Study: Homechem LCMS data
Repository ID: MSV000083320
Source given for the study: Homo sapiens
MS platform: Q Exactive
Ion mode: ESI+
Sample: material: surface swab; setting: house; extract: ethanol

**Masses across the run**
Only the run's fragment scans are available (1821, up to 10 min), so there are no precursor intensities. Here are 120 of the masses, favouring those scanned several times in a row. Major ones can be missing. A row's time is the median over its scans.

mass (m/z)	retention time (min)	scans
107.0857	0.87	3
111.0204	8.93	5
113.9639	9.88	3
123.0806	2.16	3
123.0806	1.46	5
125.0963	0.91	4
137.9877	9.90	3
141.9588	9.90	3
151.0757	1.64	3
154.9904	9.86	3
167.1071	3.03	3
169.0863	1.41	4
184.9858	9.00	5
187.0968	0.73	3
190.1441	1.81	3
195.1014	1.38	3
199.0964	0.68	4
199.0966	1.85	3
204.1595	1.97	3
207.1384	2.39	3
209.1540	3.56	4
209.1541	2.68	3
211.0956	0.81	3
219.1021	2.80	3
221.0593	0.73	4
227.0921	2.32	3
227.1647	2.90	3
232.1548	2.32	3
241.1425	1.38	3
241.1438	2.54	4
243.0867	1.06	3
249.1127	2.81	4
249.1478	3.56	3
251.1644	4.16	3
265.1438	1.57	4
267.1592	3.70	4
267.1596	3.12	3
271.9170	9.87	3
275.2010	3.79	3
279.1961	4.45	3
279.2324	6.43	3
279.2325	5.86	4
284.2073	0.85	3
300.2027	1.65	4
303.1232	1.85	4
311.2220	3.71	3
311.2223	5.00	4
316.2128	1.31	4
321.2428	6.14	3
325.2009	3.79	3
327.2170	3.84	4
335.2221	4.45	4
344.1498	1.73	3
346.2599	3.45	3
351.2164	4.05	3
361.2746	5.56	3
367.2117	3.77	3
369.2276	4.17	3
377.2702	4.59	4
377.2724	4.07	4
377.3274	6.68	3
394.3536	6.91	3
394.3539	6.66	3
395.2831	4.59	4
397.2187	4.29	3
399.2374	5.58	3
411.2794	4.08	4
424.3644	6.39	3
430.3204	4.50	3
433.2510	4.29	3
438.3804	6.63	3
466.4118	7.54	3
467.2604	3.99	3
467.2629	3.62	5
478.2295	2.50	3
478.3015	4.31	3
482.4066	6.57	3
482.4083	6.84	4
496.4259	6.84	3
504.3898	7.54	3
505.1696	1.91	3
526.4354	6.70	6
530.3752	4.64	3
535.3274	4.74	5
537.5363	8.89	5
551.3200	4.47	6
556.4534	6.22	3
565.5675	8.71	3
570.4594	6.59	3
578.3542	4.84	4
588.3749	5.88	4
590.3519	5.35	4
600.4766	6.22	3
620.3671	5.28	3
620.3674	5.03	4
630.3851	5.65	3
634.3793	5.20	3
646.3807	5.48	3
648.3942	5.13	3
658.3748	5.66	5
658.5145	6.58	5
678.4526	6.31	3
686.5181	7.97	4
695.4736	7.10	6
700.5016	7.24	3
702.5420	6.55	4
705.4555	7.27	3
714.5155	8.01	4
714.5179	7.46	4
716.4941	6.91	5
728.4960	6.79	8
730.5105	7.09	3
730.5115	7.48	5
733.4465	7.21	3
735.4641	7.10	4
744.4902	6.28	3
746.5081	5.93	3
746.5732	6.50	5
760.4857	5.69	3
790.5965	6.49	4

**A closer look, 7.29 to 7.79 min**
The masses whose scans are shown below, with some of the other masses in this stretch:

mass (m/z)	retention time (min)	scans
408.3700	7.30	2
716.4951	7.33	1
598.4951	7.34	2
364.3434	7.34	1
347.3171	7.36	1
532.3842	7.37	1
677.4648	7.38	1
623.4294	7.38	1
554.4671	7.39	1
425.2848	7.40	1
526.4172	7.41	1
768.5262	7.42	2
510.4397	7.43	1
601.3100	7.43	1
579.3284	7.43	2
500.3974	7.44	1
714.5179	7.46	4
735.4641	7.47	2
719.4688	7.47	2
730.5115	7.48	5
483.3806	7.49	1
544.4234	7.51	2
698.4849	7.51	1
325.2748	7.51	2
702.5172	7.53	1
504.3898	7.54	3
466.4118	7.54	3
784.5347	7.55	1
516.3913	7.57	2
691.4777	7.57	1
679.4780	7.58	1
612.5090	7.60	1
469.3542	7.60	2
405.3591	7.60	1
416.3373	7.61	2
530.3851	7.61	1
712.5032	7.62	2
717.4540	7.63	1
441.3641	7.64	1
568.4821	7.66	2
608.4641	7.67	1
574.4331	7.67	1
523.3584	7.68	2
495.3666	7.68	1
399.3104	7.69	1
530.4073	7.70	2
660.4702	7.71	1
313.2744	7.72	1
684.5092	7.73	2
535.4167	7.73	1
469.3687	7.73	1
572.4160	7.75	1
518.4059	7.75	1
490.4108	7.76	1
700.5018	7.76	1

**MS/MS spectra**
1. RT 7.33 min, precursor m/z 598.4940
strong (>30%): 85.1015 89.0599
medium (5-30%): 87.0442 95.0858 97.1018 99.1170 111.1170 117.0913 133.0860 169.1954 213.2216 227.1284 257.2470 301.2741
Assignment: Low-mass fragments fit 169.1954 C12H25+, 117.0913 C6H13O2+, 111.1170 C8H15+, 99.1170 C7H15+, 97.1018 C7H13+, 95.0858 C7H11+, 89.0599 C4H9O2+, 87.0442 C4H7O2+, 85.1015 C6H13+.

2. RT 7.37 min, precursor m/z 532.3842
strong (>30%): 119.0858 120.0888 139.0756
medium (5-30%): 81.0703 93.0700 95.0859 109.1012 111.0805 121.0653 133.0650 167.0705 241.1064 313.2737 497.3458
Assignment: C28H54NO8+; most likely C28H50O8 as [M+NH4]+. No structure assigned. Estimated probability 0.95.
Peaks:
313.2737: C19H37O3+
241.1064: C12H17O5+
167.0705: C9H11O3+
139.0756: C8H11O2+
133.0650: C9H9O+
121.0653: C8H9O+
119.0858: C9H11+
111.0805: C7H11O+
109.1012: C8H13+
95.0859: C7H11+
93.0700: C7H9+
81.0703: C6H9+

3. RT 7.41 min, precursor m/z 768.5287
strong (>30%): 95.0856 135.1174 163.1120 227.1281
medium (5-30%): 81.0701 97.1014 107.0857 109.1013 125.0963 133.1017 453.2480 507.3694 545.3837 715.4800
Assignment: C42H74NO11+; most likely C42H70O11 as [M+NH4]+. No structure assigned. Estimated probability 0.98.
Peaks:
715.4800: C42H67O9+ (loss of 2 H2O + NH3)
545.3837: C33H53O6+
507.3694: C30H51O6+
453.2480: C24H37O8+
227.1281: C12H19O4+
163.1120: C11H15O+
135.1174: C10H15+
109.1013: C8H13+
107.0857: C8H11+
97.1014: C7H13+
95.0856: C7H11+
81.0701: C6H9+

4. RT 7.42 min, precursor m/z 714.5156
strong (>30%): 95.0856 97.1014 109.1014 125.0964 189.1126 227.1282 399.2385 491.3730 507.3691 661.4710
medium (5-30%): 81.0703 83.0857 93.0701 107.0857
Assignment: Ion formula probably C39H72NO10+.
Peaks:
661.4710: C39H65O8+ (loss of 2 H2O + NH3)
507.3691: C30H51O6+
491.3730: C30H51O5+
399.2385: C21H35O7+
227.1282: C12H19O4+
189.1126: C9H17O4+
109.1014: C8H13+
107.0857: C8H11+
97.1014: C7H13+
95.0856: C7H11+
93.0701: C7H9+
83.0857: C6H11+
81.0703: C6H9+

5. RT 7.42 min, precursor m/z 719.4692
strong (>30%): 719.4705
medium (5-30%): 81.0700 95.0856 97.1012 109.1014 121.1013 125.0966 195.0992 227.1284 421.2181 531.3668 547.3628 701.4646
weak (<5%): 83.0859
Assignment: Composition C39H68NaO10+; not identified further. This ion alone may not settle the call. Estimated probability 0.91.
Peaks:
719.4705: precursor
227.1284: C12H19O4+
195.0992: C9H16NaO3+
109.1014: C8H13+
97.1012: C7H13+
95.0856: C7H11+
83.0859: C6H11+
81.0700: C6H9+

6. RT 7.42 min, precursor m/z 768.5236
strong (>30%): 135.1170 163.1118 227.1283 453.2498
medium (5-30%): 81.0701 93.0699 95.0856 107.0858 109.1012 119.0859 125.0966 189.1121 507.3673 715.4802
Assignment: C42H74NO11+; most likely C42H70O11 as [M+NH4]+. No structure assigned. Estimated probability 0.97.
Peaks:
715.4802: C42H67O9+ (loss of 2 H2O + NH3)
507.3673: C30H51O6+
453.2498: C24H37O8+
227.1283: C12H19O4+
189.1121: C9H17O4+
163.1118: C11H15O+
135.1170: C10H15+
119.0859: C9H11+
109.1012: C8H13+
107.0858: C8H11+
95.0856: C7H11+
93.0699: C7H9+
81.0701: C6H9+

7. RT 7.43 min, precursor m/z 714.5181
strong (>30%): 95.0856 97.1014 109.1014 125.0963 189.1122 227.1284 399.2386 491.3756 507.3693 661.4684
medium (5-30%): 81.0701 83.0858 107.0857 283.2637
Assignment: Ion formula probably C39H72NO10+.
Peaks:
661.4684: C39H65O8+ (loss of 2 H2O + NH3)
507.3693: C30H51O6+
491.3756: C30H51O5+
399.2386: C21H35O7+
283.2637: C18H35O2+
227.1284: C12H19O4+
189.1122: C9H17O4+
109.1014: C8H13+
107.0857: C8H11+
97.1014: C7H13+
95.0856: C7H11+
83.0858: C6H11+
81.0701: C6H9+

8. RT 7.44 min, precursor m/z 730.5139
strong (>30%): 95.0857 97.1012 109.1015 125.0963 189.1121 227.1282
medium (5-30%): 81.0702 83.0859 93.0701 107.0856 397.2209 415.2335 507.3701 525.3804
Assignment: Ion formula probably C39H72NO11+.
Peaks:
525.3804: C30H53O7+
507.3701: C30H51O6+
415.2335: C21H35O8+
227.1282: C12H19O4+
189.1121: C9H17O4+
109.1015: C8H13+
107.0856: C8H11+
97.1012: C7H13+
95.0857: C7H11+
93.0701: C7H9+
83.0859: C6H11+
81.0702: C6H9+

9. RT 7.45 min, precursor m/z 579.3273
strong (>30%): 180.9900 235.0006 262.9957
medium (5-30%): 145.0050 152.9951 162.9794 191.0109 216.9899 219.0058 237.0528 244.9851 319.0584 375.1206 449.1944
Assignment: Ion formula probably C28H52O10P+. Estimated probability 0.67.
Peaks:
449.1944: C20H34O9P+
262.9957: C8H8O8P+
244.9851: C8H6O7P+
237.0528: C8H14O6P+
235.0006: C7H8O7P+
219.0058: C7H8O6P+
216.9899: C7H6O6P+
191.0109: C6H8O5P+
180.9900: C4H6O6P+
162.9794: C4H4O5P+
152.9951: C3H6O5P+
145.0050: C5H6O3P+

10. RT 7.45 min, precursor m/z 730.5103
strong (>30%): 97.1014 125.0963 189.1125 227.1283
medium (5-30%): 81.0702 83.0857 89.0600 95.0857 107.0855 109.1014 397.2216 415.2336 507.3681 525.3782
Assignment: Ion formula probably C39H72NO11+.
Peaks:
525.3782: C30H53O7+
507.3681: C30H51O6+
415.2336: C21H35O8+
397.2216: C21H33O7+
227.1283: C12H19O4+
189.1125: C9H17O4+
109.1014: C8H13+
107.0855: C8H11+
97.1014: C7H13+
95.0857: C7H11+
83.0857: C6H11+
81.0702: C6H9+

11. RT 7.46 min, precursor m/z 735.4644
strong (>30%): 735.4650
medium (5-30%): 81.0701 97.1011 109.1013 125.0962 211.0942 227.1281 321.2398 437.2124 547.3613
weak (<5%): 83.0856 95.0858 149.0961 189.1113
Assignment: Ion formula probably C39H68NaO11+. Estimated probability 0.51.
Peaks:
735.4650: precursor
547.3613: C30H52NaO7+
321.2398: C18H34NaO3+
227.1281: C12H19O4+
211.0942: C9H16NaO4+
149.0961: C10H13O+
109.1013: C8H13+
97.1011: C7H13+
95.0858: C7H11+
83.0856: C6H11+
81.0701: C6H9+

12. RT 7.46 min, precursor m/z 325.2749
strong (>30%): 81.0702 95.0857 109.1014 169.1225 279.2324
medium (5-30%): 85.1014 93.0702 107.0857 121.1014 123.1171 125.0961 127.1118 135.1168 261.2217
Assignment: Composition C20H37O3+; not identified further. Estimated probability 1.00. Likely class: Fatty Acyls.
Peaks:
279.2324: C18H31O2+ (loss of C2H6O)
261.2217: C18H29O+
169.1225: C10H17O2+
135.1168: C10H15+
127.1118: C8H15O+
123.1171: C9H15+
109.1014: C8H13+
107.0857: C8H11+
95.0857: C7H11+
93.0702: C7H9+
85.1014: C6H13+
81.0702: C6H9+

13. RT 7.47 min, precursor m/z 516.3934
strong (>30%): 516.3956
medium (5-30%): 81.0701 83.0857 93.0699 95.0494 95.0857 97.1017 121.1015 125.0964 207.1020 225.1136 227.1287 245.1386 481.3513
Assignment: Low-mass fragments fit 97.1017 C7H13+, 95.0857 C7H11+, 95.0494 C6H7O+, 93.0699 C7H9+, 83.0857 C6H11+, 81.0701 C6H9+.

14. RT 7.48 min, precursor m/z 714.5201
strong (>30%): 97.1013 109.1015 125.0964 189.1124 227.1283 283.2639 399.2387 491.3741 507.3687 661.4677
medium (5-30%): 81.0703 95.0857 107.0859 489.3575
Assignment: Ion formula probably C39H72NO10+.
Peaks:
661.4677: C39H65O8+ (loss of 2 H2O + NH3)
507.3687: C30H51O6+
491.3741: C30H51O5+
399.2387: C21H35O7+
283.2639: C18H35O2+
227.1283: C12H19O4+
189.1124: C9H17O4+
109.1015: C8H13+
107.0859: C8H11+
97.1013: C7H13+
95.0857: C7H11+
81.0703: C6H9+

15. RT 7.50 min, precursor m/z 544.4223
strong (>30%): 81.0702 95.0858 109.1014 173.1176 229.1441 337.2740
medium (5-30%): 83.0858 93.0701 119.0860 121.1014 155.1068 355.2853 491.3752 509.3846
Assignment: Ion formula probably C30H58NO7+.
Peaks:
509.3846: C30H53O6+ (loss of H2O + NH3)
491.3752: C30H51O5+ (loss of 2 H2O + NH3)
355.2853: C21H39O4+
337.2740: C21H37O3+
229.1441: C12H21O4+
173.1176: C9H17O3+
155.1068: C9H15O2+
119.0860: C9H11+
109.1014: C8H13+
95.0858: C7H11+
93.0701: C7H9+
83.0858: C6H11+
81.0702: C6H9+

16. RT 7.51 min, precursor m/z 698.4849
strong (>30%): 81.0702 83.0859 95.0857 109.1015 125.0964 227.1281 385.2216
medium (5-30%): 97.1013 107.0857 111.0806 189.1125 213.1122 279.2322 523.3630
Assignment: Ion formula probably C38H68NO10+. This ion alone may not settle the call. Estimated probability 0.50.
Peaks:
523.3630: C30H51O7+
385.2216: C20H33O7+
279.2322: C18H31O2+
227.1281: C12H19O4+
213.1122: C11H17O4+
189.1125: C9H17O4+
111.0806: C7H11O+
109.1015: C8H13+
107.0857: C8H11+
97.1013: C7H13+
95.0857: C7H11+
83.0859: C6H11+
81.0702: C6H9+

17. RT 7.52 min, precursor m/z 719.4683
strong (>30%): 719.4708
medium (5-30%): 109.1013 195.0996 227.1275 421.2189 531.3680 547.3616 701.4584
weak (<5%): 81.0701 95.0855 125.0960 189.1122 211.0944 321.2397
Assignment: Ion formula probably C39H68NaO10+.
Peaks:
719.4708: precursor
701.4584: C39H66NaO9+ (loss of H2O)
421.2189: C21H34NaO7+
321.2397: C18H34NaO3+
227.1275: C12H19O4+
211.0944: C9H16NaO4+
195.0996: C9H16NaO3+
189.1122: C9H17O4+
109.1013: C8H13+
95.0855: C7H11+
81.0701: C6H9+

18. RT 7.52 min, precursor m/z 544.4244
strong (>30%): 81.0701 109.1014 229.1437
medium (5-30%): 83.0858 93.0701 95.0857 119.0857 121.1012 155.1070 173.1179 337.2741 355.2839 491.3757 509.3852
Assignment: Ion formula probably C30H58NO7+.
Peaks:
509.3852: C30H53O6+ (loss of H2O + NH3)
491.3757: C30H51O5+ (loss of 2 H2O + NH3)
355.2839: C21H39O4+
337.2741: C21H37O3+
229.1437: C12H21O4+
173.1179: C9H17O3+
155.1070: C9H15O2+
119.0857: C9H11+
109.1014: C8H13+
95.0857: C7H11+
93.0701: C7H9+
83.0858: C6H11+
81.0701: C6H9+

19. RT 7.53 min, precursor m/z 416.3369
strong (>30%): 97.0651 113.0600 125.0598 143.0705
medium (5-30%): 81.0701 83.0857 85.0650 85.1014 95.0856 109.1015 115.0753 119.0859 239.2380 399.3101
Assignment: Composition C23H46NO5+; not identified further. Estimated probability 1.00. Likely class: Fatty Acyls.
Peaks:
399.3101: C23H43O5+ (loss of NH3)
239.2380: C16H31O+
143.0705: C7H11O3+
125.0598: C7H9O2+
119.0859: C9H11+
115.0753: C6H11O2+
113.0600: C6H9O2+
109.1015: C8H13+
97.0651: C6H9O+
95.0856: C7H11+
85.1014: C6H13+
85.0650: C5H9O+
83.0857: C6H11+
81.0701: C6H9+

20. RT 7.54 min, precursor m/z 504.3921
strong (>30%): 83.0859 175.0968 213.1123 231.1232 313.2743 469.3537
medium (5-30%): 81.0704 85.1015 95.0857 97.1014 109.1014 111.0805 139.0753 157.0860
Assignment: C27H54NO7+; most likely C27H50O7 as [M+NH4]+. No structure assigned. Estimated probability 0.97. Likely class: Glycerolipids.
Peaks:
469.3537: C27H49O6+ (loss of H2O + NH3)
313.2743: C19H37O3+
231.1232: C11H19O5+
213.1123: C11H17O4+
175.0968: C8H15O4+
157.0860: C8H13O3+
139.0753: C8H11O2+
111.0805: C7H11O+
109.1014: C8H13+
97.1014: C7H13+
95.0857: C7H11+
85.1015: C6H13+
83.0859: C6H11+
81.0704: C6H9+

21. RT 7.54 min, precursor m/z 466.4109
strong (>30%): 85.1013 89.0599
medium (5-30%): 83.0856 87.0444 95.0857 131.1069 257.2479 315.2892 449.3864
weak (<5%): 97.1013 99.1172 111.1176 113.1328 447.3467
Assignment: C25H56NO6+; most likely C25H52O6 as [M+NH4]+. No structure assigned. Estimated probability 0.96. Likely class: Organooxygen compounds.
Structure candidates for C25H52O6 [M+NH4]+, most likely first:
CCCCCCCCCCCCOCCOCCOCC(C)OCC(C)OCC(C)O (in silico) (0.11)
CCCCCCCCCCCCOCC(C)OCC(C)OCC(C)OCCOCCO (0.06)
not listed (0.83)
Peaks:
449.3864: C25H53O6+ (loss of NH3)
131.1069: C7H15O2+
113.1328: C8H17+
111.1176: C8H15+
97.1013: C7H13+
95.0857: C7H11+
87.0444: C4H7O2+
85.1013: C6H13+
83.0856: C6H11+

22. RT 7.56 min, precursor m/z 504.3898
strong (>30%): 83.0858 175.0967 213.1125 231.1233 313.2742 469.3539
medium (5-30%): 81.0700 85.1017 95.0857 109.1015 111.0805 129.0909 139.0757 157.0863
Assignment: C27H54NO7+; most likely C27H50O7 as [M+NH4]+. No structure assigned. Estimated probability 1.00. Likely class: Glycerolipids.
Peaks:
469.3539: C27H49O6+ (loss of H2O + NH3)
313.2742: C19H37O3+
231.1233: C11H19O5+
213.1125: C11H17O4+
175.0967: C8H15O4+
157.0863: C8H13O3+
139.0757: C8H11O2+
129.0909: C7H13O2+
111.0805: C7H11O+
109.1015: C8H13+
95.0857: C7H11+
85.1017: C6H13+
83.0858: C6H11+
81.0700: C6H9+

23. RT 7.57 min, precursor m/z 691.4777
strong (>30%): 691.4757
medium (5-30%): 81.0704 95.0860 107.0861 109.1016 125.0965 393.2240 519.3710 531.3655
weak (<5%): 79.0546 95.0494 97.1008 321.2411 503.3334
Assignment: Low-mass fragments fit 109.1016 C8H13+, 107.0861 C8H11+, 97.1008 C7H13+, 95.0860 C7H11+, 95.0494 C6H7O+, 81.0704 C6H9+, 79.0546 C6H7+.

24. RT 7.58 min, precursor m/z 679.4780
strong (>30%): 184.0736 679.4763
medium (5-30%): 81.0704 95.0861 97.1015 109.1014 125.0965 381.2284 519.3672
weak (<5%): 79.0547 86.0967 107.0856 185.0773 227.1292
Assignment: Low-mass fragments fit 109.1014 C8H13+, 107.0856 C8H11+, 97.1015 C7H13+, 95.0861 C7H11+, 86.0967 C5H12N+, 81.0704 C6H9+, 79.0547 C6H7+.

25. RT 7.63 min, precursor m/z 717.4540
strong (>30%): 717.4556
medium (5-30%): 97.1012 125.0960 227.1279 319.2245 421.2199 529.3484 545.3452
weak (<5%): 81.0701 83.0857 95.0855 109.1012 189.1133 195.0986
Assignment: Low-mass fragments fit 109.1012 C8H13+, 97.1012 C7H13+, 95.0855 C7H11+, 83.0857 C6H11+, 81.0701 C6H9+. Candidate ion formulas, none certain: C36H65N2O12+, score 0.26.

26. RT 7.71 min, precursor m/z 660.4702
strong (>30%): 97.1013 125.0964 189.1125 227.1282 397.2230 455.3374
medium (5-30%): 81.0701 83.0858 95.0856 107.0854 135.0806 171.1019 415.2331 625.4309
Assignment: C35H66NO10+; most likely C35H62O10 as [M+NH4]+. No structure assigned. Estimated probability 0.97.
Peaks:
625.4309: C35H61O9+ (loss of H2O + NH3)
455.3374: C26H47O6+
415.2331: C21H35O8+
227.1282: C12H19O4+
189.1125: C9H17O4+
171.1019: C9H15O3+
107.0854: C8H11+
97.1013: C7H13+
95.0856: C7H11+
83.0858: C6H11+
81.0701: C6H9+

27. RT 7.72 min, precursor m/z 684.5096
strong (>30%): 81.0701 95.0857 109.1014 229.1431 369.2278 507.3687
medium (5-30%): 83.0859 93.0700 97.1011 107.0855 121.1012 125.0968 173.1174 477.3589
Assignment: Ion formula probably C38H70NO9+.
Peaks:
507.3687: C30H51O6+
477.3589: C29H49O5+
369.2278: C20H33O6+
229.1431: C12H21O4+
173.1174: C9H17O3+
109.1014: C8H13+
107.0855: C8H11+
97.1011: C7H13+
95.0857: C7H11+
93.0700: C7H9+
83.0859: C6H11+
81.0701: C6H9+

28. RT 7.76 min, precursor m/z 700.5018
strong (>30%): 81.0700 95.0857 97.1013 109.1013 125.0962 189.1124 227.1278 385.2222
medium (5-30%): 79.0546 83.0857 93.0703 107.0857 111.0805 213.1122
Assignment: Ion formula probably C38H70NO10+.
Peaks:
385.2222: C20H33O7+
227.1278: C12H19O4+
213.1122: C11H17O4+
189.1124: C9H17O4+
111.0805: C7H11O+
109.1013: C8H13+
107.0857: C8H11+
97.1013: C7H13+
95.0857: C7H11+
93.0703: C7H9+
83.0857: C6H11+
81.0700: C6H9+
79.0546: C6H7+

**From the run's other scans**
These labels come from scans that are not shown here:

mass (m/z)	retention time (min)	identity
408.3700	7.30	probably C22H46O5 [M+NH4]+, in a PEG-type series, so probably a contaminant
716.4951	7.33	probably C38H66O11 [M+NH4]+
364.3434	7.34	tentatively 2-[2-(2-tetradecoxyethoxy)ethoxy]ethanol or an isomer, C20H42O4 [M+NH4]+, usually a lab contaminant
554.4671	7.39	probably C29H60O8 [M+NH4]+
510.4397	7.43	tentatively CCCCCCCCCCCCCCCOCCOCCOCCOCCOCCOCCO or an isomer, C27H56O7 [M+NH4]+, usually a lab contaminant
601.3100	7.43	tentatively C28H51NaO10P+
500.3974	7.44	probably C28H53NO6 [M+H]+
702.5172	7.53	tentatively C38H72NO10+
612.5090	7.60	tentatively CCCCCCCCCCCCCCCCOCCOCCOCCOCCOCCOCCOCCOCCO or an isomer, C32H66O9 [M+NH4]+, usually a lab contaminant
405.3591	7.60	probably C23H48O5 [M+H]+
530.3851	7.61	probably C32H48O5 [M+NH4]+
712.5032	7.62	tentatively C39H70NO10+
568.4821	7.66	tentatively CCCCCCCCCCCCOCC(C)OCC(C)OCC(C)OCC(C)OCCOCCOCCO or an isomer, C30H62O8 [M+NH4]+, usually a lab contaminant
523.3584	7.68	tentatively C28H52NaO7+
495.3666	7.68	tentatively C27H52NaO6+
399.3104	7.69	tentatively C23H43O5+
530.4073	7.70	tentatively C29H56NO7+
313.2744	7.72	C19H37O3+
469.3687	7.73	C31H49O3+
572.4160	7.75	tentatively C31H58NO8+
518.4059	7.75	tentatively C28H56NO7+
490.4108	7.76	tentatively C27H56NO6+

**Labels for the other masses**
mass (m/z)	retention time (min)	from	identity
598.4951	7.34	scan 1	unknown
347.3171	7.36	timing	probably [M+H]+ of the molecule that gives 364.3434 (tentatively 2-[2-(2-tetradecoxyethoxy)ethoxy]ethanol or an isomer), usually a lab contaminant
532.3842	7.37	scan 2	probably C28H50O8 [M+NH4]+
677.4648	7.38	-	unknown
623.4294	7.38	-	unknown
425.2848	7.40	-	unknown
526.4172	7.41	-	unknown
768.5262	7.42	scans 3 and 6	probably C42H70O11 [M+NH4]+
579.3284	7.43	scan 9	tentatively C28H52O10P+
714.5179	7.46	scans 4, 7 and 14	tentatively C39H72NO10+
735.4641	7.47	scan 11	tentatively C39H68NaO11+
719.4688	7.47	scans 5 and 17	probably C39H68NaO10+
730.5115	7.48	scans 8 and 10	tentatively C39H72NO11+
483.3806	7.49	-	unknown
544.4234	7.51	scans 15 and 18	tentatively C30H58NO7+
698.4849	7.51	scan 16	tentatively C38H68NO10+
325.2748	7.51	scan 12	C20H37O3+
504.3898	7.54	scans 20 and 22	probably C27H50O7 [M+NH4]+
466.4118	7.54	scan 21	probably C25H52O6 [M+NH4]+
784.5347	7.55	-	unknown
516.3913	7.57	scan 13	unknown
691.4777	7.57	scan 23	unknown
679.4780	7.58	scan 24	unknown
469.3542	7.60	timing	probably [M+H-H2O]+ of the molecule that gives 504.3898 (C27H50O7)
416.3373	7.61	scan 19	C23H46NO5+
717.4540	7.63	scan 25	unknown
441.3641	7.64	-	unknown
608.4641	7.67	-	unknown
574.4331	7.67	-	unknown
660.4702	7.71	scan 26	probably C35H62O10 [M+NH4]+
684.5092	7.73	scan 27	tentatively C38H70NO9+
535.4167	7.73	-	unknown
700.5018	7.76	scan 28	tentatively C38H70NO10+

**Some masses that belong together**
- At 7.34 min, 2 masses probably come from one molecule, tentatively 2-[2-(2-tetradecoxyethoxy)ethoxy]ethanol or an isomer (C20H42O4), usually a lab contaminant: 364.3434 [M+NH4]+ and 347.3171 [M+H]+.
- At 7.54 min, 2 masses probably come from one molecule, C27H50O7: 504.3898 [M+NH4]+ and 469.3542 [M+H-H2O]+.